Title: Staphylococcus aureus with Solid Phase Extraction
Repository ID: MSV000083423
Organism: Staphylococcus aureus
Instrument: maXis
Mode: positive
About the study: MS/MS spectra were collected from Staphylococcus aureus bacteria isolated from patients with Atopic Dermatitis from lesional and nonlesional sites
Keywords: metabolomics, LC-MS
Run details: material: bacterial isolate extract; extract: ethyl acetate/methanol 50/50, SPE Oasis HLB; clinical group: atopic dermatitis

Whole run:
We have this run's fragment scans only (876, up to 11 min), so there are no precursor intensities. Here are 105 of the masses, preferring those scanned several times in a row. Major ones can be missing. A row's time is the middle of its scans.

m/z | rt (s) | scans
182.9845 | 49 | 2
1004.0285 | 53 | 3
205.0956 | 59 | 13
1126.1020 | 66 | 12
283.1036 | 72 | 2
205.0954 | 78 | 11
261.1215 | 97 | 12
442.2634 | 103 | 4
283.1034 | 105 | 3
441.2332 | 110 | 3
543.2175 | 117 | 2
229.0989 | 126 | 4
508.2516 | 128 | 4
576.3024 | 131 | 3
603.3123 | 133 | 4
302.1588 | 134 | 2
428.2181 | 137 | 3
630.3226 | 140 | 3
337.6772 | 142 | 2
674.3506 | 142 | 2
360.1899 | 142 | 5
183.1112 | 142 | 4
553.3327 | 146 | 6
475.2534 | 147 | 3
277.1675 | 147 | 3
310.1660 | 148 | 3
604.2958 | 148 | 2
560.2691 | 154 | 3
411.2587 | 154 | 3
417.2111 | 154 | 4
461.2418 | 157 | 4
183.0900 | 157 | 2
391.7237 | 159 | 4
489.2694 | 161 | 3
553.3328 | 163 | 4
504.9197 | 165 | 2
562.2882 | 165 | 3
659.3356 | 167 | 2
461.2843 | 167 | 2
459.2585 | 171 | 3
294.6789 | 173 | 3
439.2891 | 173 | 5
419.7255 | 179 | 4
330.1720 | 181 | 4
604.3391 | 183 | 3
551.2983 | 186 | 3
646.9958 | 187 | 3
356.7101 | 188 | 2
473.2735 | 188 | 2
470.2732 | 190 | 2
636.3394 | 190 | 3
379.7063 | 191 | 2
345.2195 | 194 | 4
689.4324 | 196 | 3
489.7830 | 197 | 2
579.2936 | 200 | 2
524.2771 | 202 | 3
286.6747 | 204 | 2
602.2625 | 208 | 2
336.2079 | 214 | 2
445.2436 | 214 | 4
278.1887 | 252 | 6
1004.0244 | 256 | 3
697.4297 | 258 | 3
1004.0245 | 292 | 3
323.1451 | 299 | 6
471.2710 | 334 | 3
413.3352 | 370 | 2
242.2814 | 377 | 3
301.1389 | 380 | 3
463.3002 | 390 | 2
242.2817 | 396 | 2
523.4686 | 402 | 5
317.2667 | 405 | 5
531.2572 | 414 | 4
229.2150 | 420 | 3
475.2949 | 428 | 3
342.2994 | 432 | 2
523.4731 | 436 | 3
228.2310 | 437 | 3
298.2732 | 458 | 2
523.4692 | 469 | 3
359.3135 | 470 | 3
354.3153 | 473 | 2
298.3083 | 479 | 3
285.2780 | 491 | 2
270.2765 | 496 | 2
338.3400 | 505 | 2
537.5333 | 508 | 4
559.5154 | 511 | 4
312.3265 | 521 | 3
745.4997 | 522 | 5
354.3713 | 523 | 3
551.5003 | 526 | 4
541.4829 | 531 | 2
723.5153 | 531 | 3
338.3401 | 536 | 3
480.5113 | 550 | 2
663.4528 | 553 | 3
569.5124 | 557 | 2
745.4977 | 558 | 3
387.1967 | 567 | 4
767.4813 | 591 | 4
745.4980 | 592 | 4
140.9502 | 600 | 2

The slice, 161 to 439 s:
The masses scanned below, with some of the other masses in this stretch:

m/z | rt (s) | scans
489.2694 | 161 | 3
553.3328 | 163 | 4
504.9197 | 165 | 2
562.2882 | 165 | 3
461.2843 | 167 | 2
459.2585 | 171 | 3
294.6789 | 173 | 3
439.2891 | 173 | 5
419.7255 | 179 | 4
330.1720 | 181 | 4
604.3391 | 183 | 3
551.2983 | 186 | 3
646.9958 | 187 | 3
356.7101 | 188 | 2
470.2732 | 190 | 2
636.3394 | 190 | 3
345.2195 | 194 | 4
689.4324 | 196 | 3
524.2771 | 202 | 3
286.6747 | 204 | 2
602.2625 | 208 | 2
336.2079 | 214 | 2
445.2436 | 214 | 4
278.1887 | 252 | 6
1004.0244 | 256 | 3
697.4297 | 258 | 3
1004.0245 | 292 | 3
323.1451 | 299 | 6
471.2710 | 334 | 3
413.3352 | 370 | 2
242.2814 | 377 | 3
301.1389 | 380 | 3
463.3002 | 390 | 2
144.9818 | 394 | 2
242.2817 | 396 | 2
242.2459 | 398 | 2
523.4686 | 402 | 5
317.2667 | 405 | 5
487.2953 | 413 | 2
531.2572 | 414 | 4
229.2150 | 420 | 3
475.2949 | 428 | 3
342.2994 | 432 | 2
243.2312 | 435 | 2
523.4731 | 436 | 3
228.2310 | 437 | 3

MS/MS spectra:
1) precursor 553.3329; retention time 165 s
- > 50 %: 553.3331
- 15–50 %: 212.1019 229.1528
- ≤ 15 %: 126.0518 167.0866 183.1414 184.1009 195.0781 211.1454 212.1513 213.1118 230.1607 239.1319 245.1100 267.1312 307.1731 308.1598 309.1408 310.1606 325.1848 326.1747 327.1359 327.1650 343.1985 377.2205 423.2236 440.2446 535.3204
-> Ion C26H45N6O7+, likely [M+H]+ of C26H44N6O7; structure open. Confidence 0.95.
Peak assignments: 212.1019 C9H14N3O3+; 229.1528 C11H21N2O3+; 230.1607 C9H20N5O2+; 239.1319 C7H19N4O5+; 308.1598 C15H22N3O4+; 327.1650 C14H23N4O5+; 440.2446 C20H34N5O6+; 535.3204 C26H43N6O6+; 553.3331 precursor

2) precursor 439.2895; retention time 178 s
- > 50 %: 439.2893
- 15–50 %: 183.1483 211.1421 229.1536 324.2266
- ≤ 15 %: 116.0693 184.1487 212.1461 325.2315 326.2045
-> Ion C22H39N4O5+, likely [M+H]+ of C22H38N4O5; structure open. Confidence 0.97. Likely class: Polypeptides.
Peak assignments: 116.0693 C5H10NO2+; 183.1483 C10H19N2O+; 211.1421 C11H19N2O2+; 229.1536 C11H21N2O3+; 324.2266 C17H30N3O3+; 326.2045 C16H28N3O4+; 439.2893 precursor
Possible structures for C22H38N4O5 [M+H]+ (probability): CC(C)CC(N)C(=O)N1CCCC1C(=O)NC(CC(C)C)C(=O)N1CCCC1C(=O)O (in silico) (7%); CCC(C)C(N)C(=O)N1CCCC1C(=O)NC(CC(C)C)C(=O)N1CCCC1C(=O)O (in silico) (4%); CCC(C)C(NC(=O)C1CCCN1C(=O)C(N)CC(C)C)C(=O)N1CCCC1C(=O)O (in silico) (3%); other (86%)

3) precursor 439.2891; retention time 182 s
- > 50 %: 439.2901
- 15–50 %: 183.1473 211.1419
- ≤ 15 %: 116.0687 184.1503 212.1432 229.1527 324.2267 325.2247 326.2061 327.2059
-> Ion C22H39N4O5+, likely [M+H]+ of C22H38N4O5; structure open. Confidence 0.96.
Peak assignments: 183.1473 C10H19N2O+; 211.1419 C11H19N2O2+; 229.1527 C11H21N2O3+; 324.2267 C17H30N3O3+; 326.2061 C16H28N3O4+; 327.2059 C20H27N2O2+; 439.2901 precursor
Possible structures for C22H38N4O5 [M+H]+ (probability): CC(C)CC(N)C(=O)N1CCCC1C(=O)NC(CC(C)C)C(=O)N1CCCC1C(=O)O (in silico) (7%); CCC(C)C(N)C(=O)N1CCCC1C(=O)NC(CC(C)C)C(=O)N1CCCC1C(=O)O (in silico) (4%); CCC(C)C(NC(=O)C1CCCN1C(=O)C(N)CC(C)C)C(=O)N1CCCC1C(=O)O (in silico) (3%); other (86%)

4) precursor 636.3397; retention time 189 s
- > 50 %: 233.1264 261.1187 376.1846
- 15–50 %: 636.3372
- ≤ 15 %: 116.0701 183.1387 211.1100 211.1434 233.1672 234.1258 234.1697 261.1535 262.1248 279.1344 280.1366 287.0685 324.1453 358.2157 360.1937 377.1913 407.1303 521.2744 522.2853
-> Ion C34H46N5O7+, likely [M+H]+ of C34H45N5O7; structure open. Confidence 0.96.
Peak assignments: 116.0701 C5H10NO2+; 183.1387 C11H19O2+; 211.1100 C15H15O+; 211.1434 C11H19N2O2+; 233.1264 C13H17N2O2+; 234.1258 C17H16N+; 261.1187 C9H17N4O5+; 261.1535 C10H21N4O4+; 287.0685 C19H11O3+; 358.2157 C25H28NO+; 377.1913 C21H29O6+; 407.1303 C21H19N4O5+; 521.2744 C29H37N4O5+; 636.3372 precursor
Possible structures for C34H45N5O7 [M+H]+ (probability): CCC(C)C(NC(=O)C(N)Cc1ccccc1)C(=O)N1CCCC1C(=O)NC(Cc1ccc(O)cc1)C(=O)N1CCCC1C(=O)O (in silico) (12%); CC(C)CC(NC(=O)C(N)Cc1ccccc1)C(=O)N1CCCC1C(=O)NC(Cc1ccc(O)cc1)C(=O)N1CCCC1C(=O)O (in silico) (3%); other (85%)

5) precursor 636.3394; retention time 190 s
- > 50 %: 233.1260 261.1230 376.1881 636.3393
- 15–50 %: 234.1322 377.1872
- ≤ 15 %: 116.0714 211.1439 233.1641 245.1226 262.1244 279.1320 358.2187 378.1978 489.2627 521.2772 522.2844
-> Ion C34H46N5O7+, likely [M+H]+ of C34H45N5O7; structure open. Confidence 0.95.
Peak assignments: 116.0714 C5H10NO2+; 211.1439 C11H19N2O2+; 233.1641 C14H21N2O+; 245.1226 C9H17N4O4+; 261.1230 C14H17N2O3+; 377.1872 C23H25N2O3+; 521.2772 C29H37N4O5+; 636.3393 precursor
Possible structures for C34H45N5O7 [M+H]+ (probability): CC(C)CC(NC(=O)C(N)Cc1ccccc1)C(=O)N1CCCC1C(=O)NC(Cc1ccc(O)cc1)C(=O)N1CCCC1C(=O)O (in silico) (6%); CCC(C)C(NC(=O)C(N)Cc1ccccc1)C(=O)N1CCCC1C(=O)NC(Cc1ccc(O)cc1)C(=O)N1CCCC1C(=O)O (in silico) (5%); other (89%)

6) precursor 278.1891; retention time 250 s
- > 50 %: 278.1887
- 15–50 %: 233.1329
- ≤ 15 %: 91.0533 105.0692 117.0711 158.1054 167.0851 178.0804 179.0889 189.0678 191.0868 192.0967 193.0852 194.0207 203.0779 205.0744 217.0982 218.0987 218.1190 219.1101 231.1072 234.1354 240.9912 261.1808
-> Composition C20H24N+; not identified further. Confidence 1.00. Likely class: Dibenzocycloheptenes.
Peak assignments: 91.0533 C7H7+; 105.0692 C8H9+; 117.0711 C9H9+; 167.0851 C13H11+; 191.0868 C15H11+; 233.1329 C18H17+; 278.1887 precursor

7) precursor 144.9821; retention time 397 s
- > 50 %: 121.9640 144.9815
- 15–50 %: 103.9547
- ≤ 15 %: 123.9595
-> Reads as inorganic or metal-containing ion. Confidence 0.80.

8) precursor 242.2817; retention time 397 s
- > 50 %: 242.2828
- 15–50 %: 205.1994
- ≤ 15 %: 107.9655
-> Tentative composition C16H36N+. A better scan would help confirm this.

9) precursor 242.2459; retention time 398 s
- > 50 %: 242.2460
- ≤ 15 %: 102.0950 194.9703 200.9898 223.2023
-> Tentative composition C15H32NO+. A better scan would help confirm this.

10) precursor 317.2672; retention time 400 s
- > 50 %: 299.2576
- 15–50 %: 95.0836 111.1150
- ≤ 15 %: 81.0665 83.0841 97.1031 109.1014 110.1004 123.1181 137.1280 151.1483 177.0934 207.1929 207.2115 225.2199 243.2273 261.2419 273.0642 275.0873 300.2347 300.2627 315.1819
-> [M+H]+ of C18H36O4. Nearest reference: MG 15:0; the fit is partial.
Peak assignments: 83.0841 C6H11+; 95.0836 C7H11+; 109.1014 C8H13+; 111.1150 C8H15+; 123.1181 C9H15+; 151.1483 C11H19+; 207.2115 C15H27+; 225.2199 C15H29O+; 261.2419 C15H33O3+; 299.2576 C18H35O3+

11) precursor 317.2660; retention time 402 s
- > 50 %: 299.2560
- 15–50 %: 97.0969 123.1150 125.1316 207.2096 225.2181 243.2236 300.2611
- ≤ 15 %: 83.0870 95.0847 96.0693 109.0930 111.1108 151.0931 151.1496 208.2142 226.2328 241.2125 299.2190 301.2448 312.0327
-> Ion C18H37O4+, likely [M+H]+ of C18H36O4; structure open. Confidence 0.93.
Peak assignments: 83.0870 C6H11+; 95.0847 C7H11+; 123.1150 C9H15+; 125.1316 C9H17+; 207.2096 C15H27+; 225.2181 C15H29O+; 241.2125 C15H29O2+; 299.2560 C18H35O3+

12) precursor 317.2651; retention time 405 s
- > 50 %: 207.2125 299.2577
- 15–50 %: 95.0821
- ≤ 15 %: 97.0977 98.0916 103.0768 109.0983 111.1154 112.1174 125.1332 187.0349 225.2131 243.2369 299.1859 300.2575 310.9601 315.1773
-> Composition C18H37O4+; not identified further. A better scan would help confirm this.

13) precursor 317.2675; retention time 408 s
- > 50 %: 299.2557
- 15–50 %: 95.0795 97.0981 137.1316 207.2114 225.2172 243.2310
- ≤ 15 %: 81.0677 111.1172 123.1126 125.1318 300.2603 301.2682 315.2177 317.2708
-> Likely the lipid MG 15:0 (C18H36O4, [M+H]+). Confidence 0.77.
Peak assignments: 81.0677 C6H9+; 111.1172 C8H15+; 125.1318 C9H17+; 137.1316 C10H17+; 207.2114 C15H27+; 243.2310 C15H31O2+; 299.2557 C18H35O3+; 317.2708 precursor

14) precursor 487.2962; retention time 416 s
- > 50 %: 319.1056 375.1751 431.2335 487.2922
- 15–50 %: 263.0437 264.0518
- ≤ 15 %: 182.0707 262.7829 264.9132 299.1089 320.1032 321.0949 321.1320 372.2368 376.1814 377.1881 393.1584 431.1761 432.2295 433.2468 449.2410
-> [M+H]+ of C29H43O4P; best candidate, uncertain: CC(C)(C)c1cc2c(c(C(C)(C)C)c1)OP(=O)(O)Oc1c(cc(C(C)(C)C)cc1C(C)(C)C)C2. Confidence 0.50. Likely class: Organic phosphoric acids and derivatives.
Peak assignments: 263.0437 C13H12O4P+; 319.1056 C17H20O4P+; 377.1881 C21H30O4P+; 431.2335 C25H36O4P+; 433.2468 C25H38O4P+; 487.2922 precursor
Possible structures for C29H43O4P [M+H]+ (probability): CC(C)(C)c1cc2c(c(C(C)(C)C)c1)OP(=O)(O)Oc1c(cc(C(C)(C)C)cc1C(C)(C)C)C2 (50%); CC(C)(C)c1ccc2c(C(C)(C)C)c1Cc1c(C(C)(C)C)ccc(c1C(C)(C)C)OP(=O)(O)O2 (4%); COP1(=O)Oc2c(cc(C(C)(C)C)cc2C(C)(C)C)-c2cc(C(C)(C)C)cc(C(C)(C)C)c2O1 (4%); CC(C)(C)c1cc2c(c(C(C)(C)C)c1)Cc1c(cc(C(C)(C)C)cc1C(C)(C)C)OP(=O)(O)O2 (4%); other (38%)

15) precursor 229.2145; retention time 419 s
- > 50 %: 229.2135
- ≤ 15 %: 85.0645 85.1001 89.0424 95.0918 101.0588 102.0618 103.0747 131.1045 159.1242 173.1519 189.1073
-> Ion C14H29O2+, likely [M+H]+ of C14H28O2; structure open. Confidence 0.81.
Peak assignments: 85.0645 C5H9O+; 85.1001 C6H13+; 101.0588 C5H9O2+; 103.0747 C5H11O2+; 131.1045 C7H15O2+; 173.1519 C10H21O2+; 229.2135 precursor
Possible structures for C14H28O2 [M+H]+ (probability): Ethyl dodecanoate, CCCCCCCCCCCC(=O)OCC (44%); Dodecyl acetate, CCCCCCCCCCCCOC(C)=O (12%); Methyl tridecanoate, CCCCCCCCCCCCC(=O)OC (3%); other (41%)

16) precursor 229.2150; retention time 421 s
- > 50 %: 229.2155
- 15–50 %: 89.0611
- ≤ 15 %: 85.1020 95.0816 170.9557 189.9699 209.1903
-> Ion C14H29O2+, likely [M+H]+ of C14H28O2; structure open.

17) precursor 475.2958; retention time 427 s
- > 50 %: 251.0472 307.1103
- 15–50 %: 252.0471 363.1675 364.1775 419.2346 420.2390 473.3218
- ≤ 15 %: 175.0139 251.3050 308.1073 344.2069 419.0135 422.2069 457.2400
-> Ion C28H44O4P+, likely [M+H]+ of C28H43O4P; structure open. Confidence 0.88. Likely class: Organic phosphoric acids and derivatives.
Peak assignments: 175.0139 C6H8O4P+; 307.1103 C16H20O4P+; 363.1675 C20H28O4P+; 419.2346 C24H36O4P+

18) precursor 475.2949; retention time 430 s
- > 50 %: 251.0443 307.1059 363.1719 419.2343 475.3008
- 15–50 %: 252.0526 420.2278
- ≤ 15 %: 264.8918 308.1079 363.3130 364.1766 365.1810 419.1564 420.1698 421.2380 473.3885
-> [M+H]+ of C28H43O4P; best candidate, uncertain: bis(2,4-ditert-butylphenyl) hydrogen phosphate, CC(C)(C)c1ccc(OP(=O)(O)Oc2ccc(C(C)(C)C)cc2C(C)(C)C)c(C(C)(C)C)c1. Confidence 0.56. Likely class: Organic phosphoric acids and derivatives.
Peak assignments: 251.0443 C12H12O4P+; 307.1059 C16H20O4P+; 363.1719 C20H28O4P+; 419.2343 C24H36O4P+; 475.3008 precursor
Possible structures for C28H43O4P [M+H]+ (probability): bis(2,4-ditert-butylphenyl) hydrogen phosphate, CC(C)(C)c1ccc(OP(=O)(O)Oc2ccc(C(C)(C)C)cc2C(C)(C)C)c(C(C)(C)C)c1 (56%); other (44%)

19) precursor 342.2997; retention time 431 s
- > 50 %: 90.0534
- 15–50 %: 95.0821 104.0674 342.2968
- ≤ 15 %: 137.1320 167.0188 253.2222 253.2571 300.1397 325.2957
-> Ion C20H40NO3+, likely [M+H]+ of C20H39NO3; structure open. A better scan would help confirm this. Confidence 0.70.
Peak assignments: 90.0534 C3H8NO2+; 137.1320 C10H17+; 342.2968 precursor
Possible structures for C20H39NO3 [M+H]+ (probability): Ala-C17:0, CCCCCCCCCCCCCCCCC(=O)NC(C)C(=O)O (in silico) (12%); other (88%)

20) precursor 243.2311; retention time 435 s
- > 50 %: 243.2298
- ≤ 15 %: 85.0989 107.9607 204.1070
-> Tentative composition C15H31O2+. A better scan would help confirm this.

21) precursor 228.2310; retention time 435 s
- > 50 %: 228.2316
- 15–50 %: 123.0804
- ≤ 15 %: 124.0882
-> Composition C14H30NO+; not identified further. A better scan would help confirm this.

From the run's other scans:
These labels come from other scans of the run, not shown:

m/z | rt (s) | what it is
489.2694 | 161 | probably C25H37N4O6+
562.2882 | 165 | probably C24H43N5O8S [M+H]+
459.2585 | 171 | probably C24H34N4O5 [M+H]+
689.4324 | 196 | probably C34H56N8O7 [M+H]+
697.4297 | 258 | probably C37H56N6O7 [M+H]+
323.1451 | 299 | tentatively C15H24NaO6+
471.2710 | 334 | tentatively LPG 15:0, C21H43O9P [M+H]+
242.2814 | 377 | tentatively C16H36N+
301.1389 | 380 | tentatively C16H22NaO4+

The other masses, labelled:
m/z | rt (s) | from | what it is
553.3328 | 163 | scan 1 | probably C26H44N6O7 [M+H]+
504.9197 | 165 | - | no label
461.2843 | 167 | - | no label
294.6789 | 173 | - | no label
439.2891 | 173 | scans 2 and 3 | probably C22H38N4O5 [M+H]+
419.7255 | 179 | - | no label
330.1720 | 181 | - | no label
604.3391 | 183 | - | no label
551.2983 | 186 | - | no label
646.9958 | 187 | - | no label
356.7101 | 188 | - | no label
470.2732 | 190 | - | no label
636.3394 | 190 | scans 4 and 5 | probably C34H45N5O7 [M+H]+
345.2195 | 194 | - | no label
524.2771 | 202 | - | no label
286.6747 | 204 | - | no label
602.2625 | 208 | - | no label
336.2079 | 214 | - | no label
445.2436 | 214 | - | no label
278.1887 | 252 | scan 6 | C20H24N+
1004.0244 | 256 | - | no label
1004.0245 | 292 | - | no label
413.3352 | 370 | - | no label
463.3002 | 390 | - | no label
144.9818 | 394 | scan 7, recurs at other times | probably an inorganic or metal-containing ion (perhaps background, or a peak's tail)
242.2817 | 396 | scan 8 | tentatively C16H36N+
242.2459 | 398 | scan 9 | tentatively C15H32NO+
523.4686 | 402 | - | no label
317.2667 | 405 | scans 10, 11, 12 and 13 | likely MG 15:0, C18H36O4 [M+H]+
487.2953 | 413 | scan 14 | tentatively CC(C)(C)c1cc2c(c(C(C)(C)C)c1)OP(=O)(O)Oc1c(cc(C(C)(C)C)cc1C(C)(C)C)C2, C29H43O4P [M+H]+, usually a lab contaminant
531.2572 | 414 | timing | probably [M+2Na-H]+ of the molecule that gives 487.2953 (C29H43O4P), usually a lab contaminant
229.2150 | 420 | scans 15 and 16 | probably C14H28O2 [M+H]+
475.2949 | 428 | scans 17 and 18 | tentatively bis(2,4-ditert-butylphenyl) hydrogen phosphate, C28H43O4P [M+H]+, usually a lab contaminant
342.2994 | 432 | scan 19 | probably C20H39NO3 [M+H]+
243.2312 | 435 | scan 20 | tentatively C15H31O2+
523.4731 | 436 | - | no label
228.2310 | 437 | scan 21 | probably C14H30NO+

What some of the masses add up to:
- At 413 s, 2 masses probably come from one molecule, tentatively CC(C)(C)c1cc2c(c(C(C)(C)C)c1)OP(=O)(O)Oc1c(cc(C(C)(C)C)cc1C(C)(C)C)C2 (C29H43O4P), usually a lab contaminant: 487.2953 [M+H]+ and 531.2572 [M+2Na-H]+.